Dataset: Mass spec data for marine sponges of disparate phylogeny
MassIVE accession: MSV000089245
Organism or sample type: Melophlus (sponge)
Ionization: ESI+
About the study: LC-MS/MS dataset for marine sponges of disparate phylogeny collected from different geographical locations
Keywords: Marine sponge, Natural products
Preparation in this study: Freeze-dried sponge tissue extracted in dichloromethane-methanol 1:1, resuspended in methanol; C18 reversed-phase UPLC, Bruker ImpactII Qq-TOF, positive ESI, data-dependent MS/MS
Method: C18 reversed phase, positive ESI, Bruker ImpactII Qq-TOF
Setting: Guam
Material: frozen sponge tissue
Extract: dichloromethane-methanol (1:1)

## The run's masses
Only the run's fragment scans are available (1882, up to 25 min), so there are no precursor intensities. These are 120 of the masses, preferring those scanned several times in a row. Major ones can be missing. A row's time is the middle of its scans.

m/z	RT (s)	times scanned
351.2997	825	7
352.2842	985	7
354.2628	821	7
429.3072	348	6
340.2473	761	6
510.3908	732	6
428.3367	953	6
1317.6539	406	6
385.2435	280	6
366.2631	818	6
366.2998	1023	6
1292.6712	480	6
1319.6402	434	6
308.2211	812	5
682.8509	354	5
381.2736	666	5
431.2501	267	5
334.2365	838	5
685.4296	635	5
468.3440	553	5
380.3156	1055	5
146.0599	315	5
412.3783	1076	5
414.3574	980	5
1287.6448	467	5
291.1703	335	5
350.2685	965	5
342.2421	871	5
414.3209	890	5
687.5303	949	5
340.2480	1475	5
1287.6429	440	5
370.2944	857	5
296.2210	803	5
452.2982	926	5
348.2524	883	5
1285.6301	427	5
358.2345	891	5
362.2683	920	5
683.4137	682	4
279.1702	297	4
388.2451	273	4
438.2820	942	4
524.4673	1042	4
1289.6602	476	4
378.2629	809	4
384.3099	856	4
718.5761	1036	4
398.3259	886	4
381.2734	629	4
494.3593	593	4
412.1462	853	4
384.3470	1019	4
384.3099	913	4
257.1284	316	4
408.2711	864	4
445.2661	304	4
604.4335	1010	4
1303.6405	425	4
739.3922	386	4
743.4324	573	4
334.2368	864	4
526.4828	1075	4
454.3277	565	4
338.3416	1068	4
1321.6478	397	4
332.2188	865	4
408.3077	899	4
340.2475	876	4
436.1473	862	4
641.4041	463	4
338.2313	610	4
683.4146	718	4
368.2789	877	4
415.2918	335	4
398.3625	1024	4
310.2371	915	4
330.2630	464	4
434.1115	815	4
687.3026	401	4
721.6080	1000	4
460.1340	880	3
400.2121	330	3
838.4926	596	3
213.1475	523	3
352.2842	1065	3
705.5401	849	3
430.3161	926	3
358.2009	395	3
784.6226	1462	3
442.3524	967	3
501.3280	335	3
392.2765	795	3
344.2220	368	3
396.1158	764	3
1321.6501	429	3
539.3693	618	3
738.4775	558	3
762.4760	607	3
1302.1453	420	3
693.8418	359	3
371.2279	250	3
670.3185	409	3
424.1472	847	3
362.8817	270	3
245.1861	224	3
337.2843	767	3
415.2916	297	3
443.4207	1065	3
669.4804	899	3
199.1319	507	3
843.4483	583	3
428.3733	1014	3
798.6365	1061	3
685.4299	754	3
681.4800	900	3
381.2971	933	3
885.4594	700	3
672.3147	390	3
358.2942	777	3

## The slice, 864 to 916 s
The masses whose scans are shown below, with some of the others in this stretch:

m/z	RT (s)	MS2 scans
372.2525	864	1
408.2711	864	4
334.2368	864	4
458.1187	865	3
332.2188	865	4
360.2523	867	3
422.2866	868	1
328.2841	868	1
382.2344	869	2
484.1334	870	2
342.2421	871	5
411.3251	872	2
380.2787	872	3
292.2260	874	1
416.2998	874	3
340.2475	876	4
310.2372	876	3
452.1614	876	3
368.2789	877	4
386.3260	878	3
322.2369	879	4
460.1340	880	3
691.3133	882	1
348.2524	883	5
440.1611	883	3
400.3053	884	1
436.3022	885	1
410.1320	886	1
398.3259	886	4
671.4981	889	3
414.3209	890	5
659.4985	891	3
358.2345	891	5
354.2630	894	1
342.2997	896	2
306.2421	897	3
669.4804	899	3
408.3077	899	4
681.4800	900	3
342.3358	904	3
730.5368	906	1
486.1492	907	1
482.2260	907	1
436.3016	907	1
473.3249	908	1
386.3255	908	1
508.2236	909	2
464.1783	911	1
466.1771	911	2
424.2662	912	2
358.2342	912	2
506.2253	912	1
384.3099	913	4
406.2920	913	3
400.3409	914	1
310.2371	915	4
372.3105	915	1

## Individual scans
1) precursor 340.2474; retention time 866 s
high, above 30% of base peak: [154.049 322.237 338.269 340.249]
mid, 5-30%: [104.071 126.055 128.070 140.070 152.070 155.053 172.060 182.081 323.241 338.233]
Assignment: C19H34NO4+; most likely C19H33NO4 as [M+H]+. No structure assigned.
Assigned peaks: 104.071 C4H10NO2+; 126.055 C6H8NO2+; 128.070 C6H10NO2+; 140.070 C7H10NO2+; 152.070 C8H10NO2+; 154.049 C7H8NO3+; 172.060 C7H10NO4+; 182.081 C9H12NO3+; 322.237 C19H32NO3+; 340.249 C19H34NO4+ precursor

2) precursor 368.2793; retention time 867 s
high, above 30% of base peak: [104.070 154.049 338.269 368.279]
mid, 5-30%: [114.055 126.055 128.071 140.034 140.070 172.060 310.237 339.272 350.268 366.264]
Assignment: Composition C21H38NO4+; not identified further.
Assigned peaks: 104.070 C4H10NO2+; 114.055 C5H8NO2+; 126.055 C6H8NO2+; 128.071 C6H10NO2+; 140.034 C6H6NO3+; 140.070 C7H10NO2+; 154.049 C7H8NO3+; 172.060 C7H10NO4+; 310.237 C18H32NO3+; 338.269 C20H36NO3+; 350.268 C21H36NO3+; 368.279 C21H38NO4+ precursor

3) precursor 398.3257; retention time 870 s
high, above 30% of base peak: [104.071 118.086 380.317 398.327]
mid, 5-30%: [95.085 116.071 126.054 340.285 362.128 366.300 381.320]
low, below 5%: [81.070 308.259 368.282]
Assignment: Composition C23H44NO4+; not identified further. Likely class: Carboxylic acids and derivatives.
Assigned peaks: 81.070 C6H9+; 95.085 C7H11+; 104.071 C4H10NO2+; 116.071 C5H10NO2+; 118.086 C5H12NO2+; 126.054 C6H8NO2+; 308.259 C19H34NO2+; 340.285 C20H38NO3+; 366.300 C22H40NO3+; 380.317 C23H42NO3+; 398.327 C23H44NO4+ precursor

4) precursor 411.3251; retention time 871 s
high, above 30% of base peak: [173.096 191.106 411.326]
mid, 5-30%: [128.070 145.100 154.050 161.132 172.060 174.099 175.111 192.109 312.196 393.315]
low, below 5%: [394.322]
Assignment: Composition C28H43O2+; not identified further. Likely class: Steroids and steroid derivatives.
Assigned peaks: 145.100 C11H13+; 161.132 C12H17+; 173.096 C12H13O+; 175.111 C12H15O+; 191.106 C12H15O2+; 393.315 C28H41O+; 411.326 C28H43O2+ precursor

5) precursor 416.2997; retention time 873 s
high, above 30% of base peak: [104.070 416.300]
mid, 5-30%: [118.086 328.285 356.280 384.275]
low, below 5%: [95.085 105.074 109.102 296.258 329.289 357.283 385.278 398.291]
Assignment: Tentative composition C22H42NO6+.
Assigned peaks: 104.070 C4H10NO2+; 118.086 C5H12NO2+; 328.285 C19H38NO3+; 356.280 C20H38NO4+; 384.275 C21H38NO5+; 416.300 C22H42NO6+ precursor

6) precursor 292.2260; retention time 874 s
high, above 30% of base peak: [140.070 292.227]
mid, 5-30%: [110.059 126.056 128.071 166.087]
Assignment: C18H30NO2+; most likely C18H29NO2 as [M+H]+. No structure assigned.
Assigned peaks: 110.059 C6H8NO+; 126.056 C6H8NO2+; 128.071 C6H10NO2+; 140.070 C7H10NO2+; 166.087 C9H12NO2+; 292.227 C18H30NO2+ precursor

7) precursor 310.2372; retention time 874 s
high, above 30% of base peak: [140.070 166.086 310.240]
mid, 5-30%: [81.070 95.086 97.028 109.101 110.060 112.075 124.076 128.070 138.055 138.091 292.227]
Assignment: C18H31NO3, [M+H]+, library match (level 2). SMILES CCCCCCCCCCCC(=O)c1c(O)c(C)n(C)c1O Branching and double-bond position are not determined by this spectrum.
Assigned peaks: 81.070 C6H9+; 95.086 C7H11+; 97.028 C5H5O2+; 109.101 C8H13+; 110.060 C6H8NO+; 112.075 C6H10NO+; 124.076 C7H10NO+; 128.070 C6H10NO2+; 138.055 C7H8NO2+; 138.091 C8H12NO+; 140.070 C7H10NO2+; 166.086 C9H12NO2+; 292.227 C18H30NO2+; 310.240 C18H32NO3+ precursor

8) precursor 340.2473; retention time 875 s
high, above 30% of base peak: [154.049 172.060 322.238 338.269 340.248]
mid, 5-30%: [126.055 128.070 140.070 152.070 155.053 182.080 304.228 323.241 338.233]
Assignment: C19H34NO4+; most likely C19H33NO4 as [M+H]+. No structure assigned.
Assigned peaks: 126.055 C6H8NO2+; 128.070 C6H10NO2+; 140.070 C7H10NO2+; 152.070 C8H10NO2+; 154.049 C7H8NO3+; 172.060 C7H10NO4+; 182.080 C9H12NO3+; 304.228 C19H30NO2+; 322.238 C19H32NO3+; 340.248 C19H34NO4+ precursor

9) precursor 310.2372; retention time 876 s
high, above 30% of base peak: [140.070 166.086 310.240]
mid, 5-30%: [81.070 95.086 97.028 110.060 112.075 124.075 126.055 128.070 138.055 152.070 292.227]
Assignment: Level 2: C18H31NO3 | [M+H]+ | CCCCCCCCCCCC(=O)c1c(O)c(C)n(C)c1O Chain, branch and double-bond positions are not determined.
Assigned peaks: 81.070 C6H9+; 95.086 C7H11+; 97.028 C5H5O2+; 110.060 C6H8NO+; 112.075 C6H10NO+; 124.075 C7H10NO+; 126.055 C6H8NO2+; 128.070 C6H10NO2+; 138.055 C7H8NO2+; 140.070 C7H10NO2+; 152.070 C8H10NO2+; 166.086 C9H12NO2+; 292.227 C18H30NO2+; 310.240 C18H32NO3+ precursor

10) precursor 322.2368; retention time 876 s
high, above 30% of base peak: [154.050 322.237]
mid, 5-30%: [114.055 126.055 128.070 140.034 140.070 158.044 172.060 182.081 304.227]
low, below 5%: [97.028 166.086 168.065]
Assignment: Composition C19H32NO3+; not identified further.
Assigned peaks: 97.028 C5H5O2+; 114.055 C5H8NO2+; 126.055 C6H8NO2+; 128.070 C6H10NO2+; 140.034 C6H6NO3+; 140.070 C7H10NO2+; 154.050 C7H8NO3+; 166.086 C9H12NO2+; 168.065 C8H10NO3+; 182.081 C9H12NO3+; 304.227 C19H30NO2+; 322.237 C19H32NO3+ precursor

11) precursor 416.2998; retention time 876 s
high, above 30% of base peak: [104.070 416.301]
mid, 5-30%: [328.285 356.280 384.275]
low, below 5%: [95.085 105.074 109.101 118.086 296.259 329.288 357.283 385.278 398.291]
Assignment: Tentative composition C22H42NO6+.
Assigned peaks: 104.070 C4H10NO2+; 328.285 C19H38NO3+; 356.280 C20H38NO4+; 384.275 C21H38NO5+; 416.301 C22H42NO6+ precursor

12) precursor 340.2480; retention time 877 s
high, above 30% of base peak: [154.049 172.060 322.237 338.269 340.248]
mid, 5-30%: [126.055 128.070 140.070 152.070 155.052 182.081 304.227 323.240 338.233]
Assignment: C19H34NO4+; most likely C19H33NO4 as [M+H]+. No structure assigned.
Assigned peaks: 126.055 C6H8NO2+; 128.070 C6H10NO2+; 140.070 C7H10NO2+; 152.070 C8H10NO2+; 154.049 C7H8NO3+; 172.060 C7H10NO4+; 182.081 C9H12NO3+; 304.227 C19H30NO2+; 322.237 C19H32NO3+; 340.248 C19H34NO4+ precursor

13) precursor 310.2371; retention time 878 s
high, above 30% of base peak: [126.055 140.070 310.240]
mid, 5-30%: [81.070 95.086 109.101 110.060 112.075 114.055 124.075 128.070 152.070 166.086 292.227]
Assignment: [M+H]+ of C18H31NO3; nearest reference CCCCCCCCCCCC(=O)c1c(O)c(C)n(C)c1O, or a close isomer. The spectrum does not place double bonds or branches.
Assigned peaks: 81.070 C6H9+; 95.086 C7H11+; 109.101 C8H13+; 110.060 C6H8NO+; 112.075 C6H10NO+; 124.075 C7H10NO+; 126.055 C6H8NO2+; 128.070 C6H10NO2+; 140.070 C7H10NO2+; 152.070 C8H10NO2+; 166.086 C9H12NO2+; 292.227 C18H30NO2+; 310.240 C18H32NO3+ precursor

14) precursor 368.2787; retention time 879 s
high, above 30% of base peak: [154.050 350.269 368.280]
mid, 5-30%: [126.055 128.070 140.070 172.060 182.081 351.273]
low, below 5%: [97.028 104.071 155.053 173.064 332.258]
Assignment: Composition C21H38NO4+; not identified further.
Assigned peaks: 104.071 C4H10NO2+; 126.055 C6H8NO2+; 128.070 C6H10NO2+; 140.070 C7H10NO2+; 154.050 C7H8NO3+; 172.060 C7H10NO4+; 182.081 C9H12NO3+; 332.258 C21H34NO2+; 350.269 C21H36NO3+; 368.280 C21H38NO4+ precursor

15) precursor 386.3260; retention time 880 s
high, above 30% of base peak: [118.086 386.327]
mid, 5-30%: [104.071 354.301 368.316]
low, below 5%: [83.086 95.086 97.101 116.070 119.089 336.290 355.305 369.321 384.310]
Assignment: Composition C22H44NO4+; not identified further. Likely class: Carboxylic acids and derivatives.
Assigned peaks: 104.071 C4H10NO2+; 118.086 C5H12NO2+; 354.301 C21H40NO3+; 368.316 C22H42NO3+; 386.327 C22H44NO4+ precursor

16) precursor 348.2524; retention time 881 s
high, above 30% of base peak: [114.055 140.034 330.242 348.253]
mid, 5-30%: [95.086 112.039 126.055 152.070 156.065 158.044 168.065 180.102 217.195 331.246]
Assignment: Composition C21H34NO3+; not identified further.
Assigned peaks: 95.086 C7H11+; 112.039 C5H6NO2+; 114.055 C5H8NO2+; 126.055 C6H8NO2+; 140.034 C6H6NO3+; 152.070 C8H10NO2+; 156.065 C7H10NO3+; 168.065 C8H10NO3+; 180.102 C10H14NO2+; 217.195 C16H25+; 330.242 C21H32NO2+; 348.253 C21H34NO3+ precursor

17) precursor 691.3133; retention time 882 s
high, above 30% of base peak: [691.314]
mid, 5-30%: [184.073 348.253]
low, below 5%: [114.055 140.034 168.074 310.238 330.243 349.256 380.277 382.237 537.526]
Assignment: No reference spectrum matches. No confident formula. Fragments with one fitting formula: 140.034 C6H6NO3+, 114.055 C5H8NO2+.

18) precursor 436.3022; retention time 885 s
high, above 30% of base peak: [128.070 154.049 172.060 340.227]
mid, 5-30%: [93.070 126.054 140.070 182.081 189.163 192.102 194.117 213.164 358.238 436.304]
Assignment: C23H43NNaO5+; most likely C23H43NO5 as [M+Na]+. No structure assigned. Likely class: Carboxylic acids and derivatives. Another ion of the same compound would help confirm this.
Assigned peaks: 93.070 C7H9+; 126.054 C6H8NO2+; 128.070 C6H10NO2+; 140.070 C7H10NO2+; 154.049 C7H8NO3+; 172.060 C7H10NO4+; 182.081 C9H12NO3+; 189.163 C14H21+; 192.102 C11H14NO2+; 194.117 C11H16NO2+; 213.164 C16H21+; 436.304 C23H43NNaO5+ precursor

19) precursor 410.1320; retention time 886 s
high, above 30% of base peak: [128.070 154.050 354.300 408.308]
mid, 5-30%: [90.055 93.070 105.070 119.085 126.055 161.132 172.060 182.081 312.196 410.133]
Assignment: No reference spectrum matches. No confident formula. Fragments with one fitting formula: 161.132 C12H17+, 119.085 C9H11+, 105.070 C8H9+, 93.070 C7H9+, 90.055 C3H8NO2+.

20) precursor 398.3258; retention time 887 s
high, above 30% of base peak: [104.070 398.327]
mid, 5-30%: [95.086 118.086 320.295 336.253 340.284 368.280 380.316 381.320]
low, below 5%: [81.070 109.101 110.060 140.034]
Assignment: Composition C23H44NO4+; not identified further.
Assigned peaks: 81.070 C6H9+; 95.086 C7H11+; 104.070 C4H10NO2+; 109.101 C8H13+; 110.060 C6H8NO+; 118.086 C5H12NO2+; 140.034 C6H6NO3+; 320.295 C21H38NO+; 336.253 C20H34NO3+; 340.284 C20H38NO3+; 368.280 C21H38NO4+; 380.316 C23H42NO3+; 398.327 C23H44NO4+ precursor

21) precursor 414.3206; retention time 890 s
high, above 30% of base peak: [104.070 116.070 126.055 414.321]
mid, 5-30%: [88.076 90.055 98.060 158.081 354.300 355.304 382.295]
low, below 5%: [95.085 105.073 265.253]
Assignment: Elutes with scan 18, and together they fit one molecule, C23H43NO5, as [M+Na]+ there and [M+H]+ here. So this ion is probably C23H44NO5+.
Assigned peaks: 88.076 C4H10NO+; 90.055 C3H8NO2+; 95.085 C7H11+; 98.060 C5H8NO+; 104.070 C4H10NO2+; 116.070 C5H10NO2+; 126.055 C6H8NO2+; 158.081 C7H12NO3+; 354.300 C21H40NO3+; 382.295 C22H40NO4+; 414.321 C23H44NO5+ precursor

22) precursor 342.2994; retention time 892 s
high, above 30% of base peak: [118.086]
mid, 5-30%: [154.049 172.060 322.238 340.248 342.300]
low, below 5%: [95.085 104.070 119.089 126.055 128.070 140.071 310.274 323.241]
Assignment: C20H40NO3+; most likely C20H39NO3 as [M+H]+. No structure assigned. Likely class: Carboxylic acids and derivatives.
Assigned peaks: 118.086 C5H12NO2+; 128.070 C6H10NO2+; 310.274 C19H36NO2+; 342.300 C20H40NO3+ precursor

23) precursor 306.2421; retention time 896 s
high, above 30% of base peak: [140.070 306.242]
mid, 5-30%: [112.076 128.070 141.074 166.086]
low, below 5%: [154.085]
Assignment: Tentative composition C19H32NO2+.
Assigned peaks: 112.076 C6H10NO+; 128.070 C6H10NO2+; 140.070 C7H10NO2+; 154.085 C8H12NO2+; 166.086 C9H12NO2+; 306.242 C19H32NO2+ precursor

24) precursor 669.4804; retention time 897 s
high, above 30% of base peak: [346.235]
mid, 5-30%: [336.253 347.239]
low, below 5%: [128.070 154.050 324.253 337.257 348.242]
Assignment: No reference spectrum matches. Tentative formulas, best first: C33H70N2O9P+ 0.12.

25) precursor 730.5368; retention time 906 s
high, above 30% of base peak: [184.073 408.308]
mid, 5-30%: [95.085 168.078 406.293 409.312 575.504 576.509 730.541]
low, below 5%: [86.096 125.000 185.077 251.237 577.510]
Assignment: [M+H]+ of PC 32:2, C40H76NO8P (rule-based lipid annotation). Only the total of carbons and double bonds is known.
Assigned peaks: 95.085 C7H11+; 168.078 C5H15NO3P+; 184.073 C5H15NO4P+; 406.293 C24H40NO4+; 408.308 C24H42NO4+; 575.504 C37H67O4+; 730.541 C40H77NO8P+ precursor

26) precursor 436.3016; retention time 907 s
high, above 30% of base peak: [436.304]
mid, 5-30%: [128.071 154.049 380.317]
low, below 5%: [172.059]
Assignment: Tentative composition C23H43NNaO5+. Another ion of the same compound would help confirm this.
Assigned peaks: 128.071 C6H10NO2+; 154.049 C7H8NO3+; 172.059 C7H10NO4+; 436.304 C23H43NNaO5+ precursor

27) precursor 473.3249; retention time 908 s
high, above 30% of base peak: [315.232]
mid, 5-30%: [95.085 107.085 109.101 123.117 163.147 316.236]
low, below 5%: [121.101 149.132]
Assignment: Tentative composition C29H45O5+.
Assigned peaks: 95.085 C7H11+; 107.085 C8H11+; 109.101 C8H13+; 121.101 C9H13+; 123.117 C9H15+; 149.132 C11H17+; 163.147 C12H19+; 315.232 C21H31O2+

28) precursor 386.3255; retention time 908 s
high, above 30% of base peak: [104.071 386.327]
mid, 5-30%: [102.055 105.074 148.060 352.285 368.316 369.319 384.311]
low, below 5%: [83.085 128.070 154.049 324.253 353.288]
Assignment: Tentative composition C22H44NO4+.
Assigned peaks: 102.055 C4H8NO2+; 104.071 C4H10NO2+; 148.060 C5H10NO4+; 352.285 C21H38NO3+; 368.316 C22H42NO3+; 386.327 C22H44NO4+ precursor

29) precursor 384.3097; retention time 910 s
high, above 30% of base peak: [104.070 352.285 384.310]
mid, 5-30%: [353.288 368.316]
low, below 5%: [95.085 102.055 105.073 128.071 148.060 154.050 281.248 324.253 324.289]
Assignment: Composition C22H42NO4+; not identified further.
Assigned peaks: 102.055 C4H8NO2+; 104.070 C4H10NO2+; 148.060 C5H10NO4+; 154.050 C7H8NO3+; 352.285 C21H38NO3+; 384.310 C22H42NO4+ precursor

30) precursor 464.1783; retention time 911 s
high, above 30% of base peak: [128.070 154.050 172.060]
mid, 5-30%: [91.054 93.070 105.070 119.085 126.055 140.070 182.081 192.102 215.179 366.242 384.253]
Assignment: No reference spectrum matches. Tentative formulas, best first: C25H26N3O6+ 0.08. Fragments with one fitting formula: 119.085 C9H11+, 105.070 C8H9+, 93.070 C7H9+, 91.054 C7H7+. Commonly read as 91.054 (benzyl or tropylium), though other structures fit.

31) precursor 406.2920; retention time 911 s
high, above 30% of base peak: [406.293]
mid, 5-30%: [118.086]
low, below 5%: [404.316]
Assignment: C22H41NNaO4+; most likely C22H41NO4 as [M+Na]+. No structure assigned. Another ion of the same compound would help confirm this.
Assigned peaks: 118.086 C5H12NO2+; 406.293 C22H41NNaO4+ precursor

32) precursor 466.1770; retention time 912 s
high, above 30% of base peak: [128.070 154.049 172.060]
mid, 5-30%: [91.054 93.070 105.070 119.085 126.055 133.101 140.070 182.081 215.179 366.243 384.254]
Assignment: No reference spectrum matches. Tentative formulas, best first: C22H26F2N3O6+ 0.14. Fragments with one fitting formula: 133.101 C10H13+, 119.085 C9H11+, 105.070 C8H9+, 93.070 C7H9+, 91.054 C7H7+. Commonly read as 91.054 (benzyl or tropylium), though other structures fit.

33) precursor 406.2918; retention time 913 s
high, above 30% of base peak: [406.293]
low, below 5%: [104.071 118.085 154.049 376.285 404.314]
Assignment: Tentative composition C22H41NNaO4+.
Assigned peaks: 104.071 C4H10NO2+; 118.085 C5H12NO2+; 154.049 C7H8NO3+; 406.293 C22H41NNaO4+ precursor

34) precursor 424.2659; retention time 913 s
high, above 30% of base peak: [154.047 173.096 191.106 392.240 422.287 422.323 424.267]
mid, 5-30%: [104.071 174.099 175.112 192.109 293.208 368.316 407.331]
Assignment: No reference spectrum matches. No confident formula. Neutral losses: CH4O to 392.240. Fragments with one fitting formula: 104.071 C4H10NO2+.

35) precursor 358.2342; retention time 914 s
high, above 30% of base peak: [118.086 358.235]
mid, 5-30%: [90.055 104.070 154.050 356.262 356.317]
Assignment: C20H33NNaO3+; most likely C20H33NO3 as [M+Na]+. No structure assigned. Another ion of the same compound would help confirm this.
Assigned peaks: 90.055 C3H8NO2+; 104.070 C4H10NO2+; 118.086 C5H12NO2+; 154.050 C7H8NO3+; 358.235 C20H33NNaO3+ precursor

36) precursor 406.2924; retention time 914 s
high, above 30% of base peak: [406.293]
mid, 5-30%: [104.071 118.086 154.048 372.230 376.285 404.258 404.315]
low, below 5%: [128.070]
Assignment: Tentative composition C22H41NNaO4+.
Assigned peaks: 104.071 C4H10NO2+; 118.086 C5H12NO2+; 128.070 C6H10NO2+; 154.048 C7H8NO3+; 406.293 C22H41NNaO4+ precursor

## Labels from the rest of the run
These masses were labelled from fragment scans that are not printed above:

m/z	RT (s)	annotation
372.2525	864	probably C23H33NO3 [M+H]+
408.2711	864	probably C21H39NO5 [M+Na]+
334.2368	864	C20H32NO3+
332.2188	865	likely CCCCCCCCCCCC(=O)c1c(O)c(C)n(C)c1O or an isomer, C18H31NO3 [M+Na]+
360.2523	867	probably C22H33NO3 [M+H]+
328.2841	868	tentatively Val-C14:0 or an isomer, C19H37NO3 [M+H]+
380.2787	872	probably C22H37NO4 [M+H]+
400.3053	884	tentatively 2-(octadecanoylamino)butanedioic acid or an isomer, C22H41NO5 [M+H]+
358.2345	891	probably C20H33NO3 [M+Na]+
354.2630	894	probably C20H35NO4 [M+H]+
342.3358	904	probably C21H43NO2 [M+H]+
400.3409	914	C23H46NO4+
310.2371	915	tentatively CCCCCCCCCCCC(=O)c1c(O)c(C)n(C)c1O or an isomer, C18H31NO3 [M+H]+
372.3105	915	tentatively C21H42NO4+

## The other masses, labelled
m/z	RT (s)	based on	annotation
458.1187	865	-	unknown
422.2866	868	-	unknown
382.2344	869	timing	probably [M+Na]+ of the molecule that gives 360.2523 (C22H33NO3)
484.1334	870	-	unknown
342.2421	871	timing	probably [M+H-H2O]+ of the molecule that gives 360.2523 (C22H33NO3)
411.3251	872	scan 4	C28H43O2+
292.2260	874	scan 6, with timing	probably [M+H-H2O]+ of the molecule that gives 310.2372 (putatively CCCCCCCCCCCC(=O)c1c(O)c(C)n(C)c1O or an isomer)
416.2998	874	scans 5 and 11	tentatively C22H42NO6+
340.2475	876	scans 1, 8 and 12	probably C19H33NO4 [M+H]+
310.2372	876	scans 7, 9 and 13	putatively CCCCCCCCCCCC(=O)c1c(O)c(C)n(C)c1O or an isomer, C18H31NO3 [M+H]+
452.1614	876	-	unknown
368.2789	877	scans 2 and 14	C21H38NO4+
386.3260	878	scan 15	C22H44NO4+
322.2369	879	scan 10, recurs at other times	C19H32NO3+ (perhaps background, or a peak's tail)
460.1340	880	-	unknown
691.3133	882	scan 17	unknown
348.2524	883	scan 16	C21H34NO3+
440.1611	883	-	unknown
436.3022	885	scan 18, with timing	probably [M+Na]+ of the molecule that gives 414.3209 (C23H43NO5)
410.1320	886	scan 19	unknown
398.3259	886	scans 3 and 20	C23H44NO4+
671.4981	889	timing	probably [2M+H]+ of the molecule that gives 358.2345 (C20H33NO3)
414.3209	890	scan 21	probably C23H43NO5 [M+H]+
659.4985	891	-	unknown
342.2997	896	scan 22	probably C20H39NO3 [M+H]+
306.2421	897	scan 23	tentatively C19H32NO2+
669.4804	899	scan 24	unknown
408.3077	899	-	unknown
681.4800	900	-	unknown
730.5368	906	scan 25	PC 32:2, C40H76NO8P [M+H]+
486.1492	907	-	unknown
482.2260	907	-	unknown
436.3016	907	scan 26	tentatively C23H43NNaO5+
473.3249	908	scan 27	tentatively C29H45O5+
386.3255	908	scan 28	tentatively C22H44NO4+
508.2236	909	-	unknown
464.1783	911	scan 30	unknown
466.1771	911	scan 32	unknown
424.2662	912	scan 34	unknown
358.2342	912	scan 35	probably C20H33NO3 [M+Na]+
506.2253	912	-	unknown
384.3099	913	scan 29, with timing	probably [M+H]+ of the molecule that gives 406.2920 (C22H41NO4)
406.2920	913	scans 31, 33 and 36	probably C22H41NO4 [M+Na]+

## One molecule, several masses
- At 867 s, 3 masses probably come from one molecule, C22H33NO3: 360.2523 [M+H]+, 382.2344 [M+Na]+ and 342.2421 [M+H-H2O]+.
- At 876 s, 2 masses probably come from one molecule, putatively CCCCCCCCCCCC(=O)c1c(O)c(C)n(C)c1O or an isomer (C18H31NO3): 310.2372 [M+H]+ and 292.2260 [M+H-H2O]+.
- At 890 s, 2 masses probably come from one molecule, C23H43NO5: 414.3209 [M+H]+ and 436.3022 [M+Na]+.
- At 891 s, 2 masses probably come from one molecule, C20H33NO3: 358.2345 [M+Na]+ and 671.4981 [2M+H]+.
- At 913 s, 2 masses probably come from one molecule, C22H41NO4: 406.2920 [M+Na]+ and 384.3099 [M+H]+.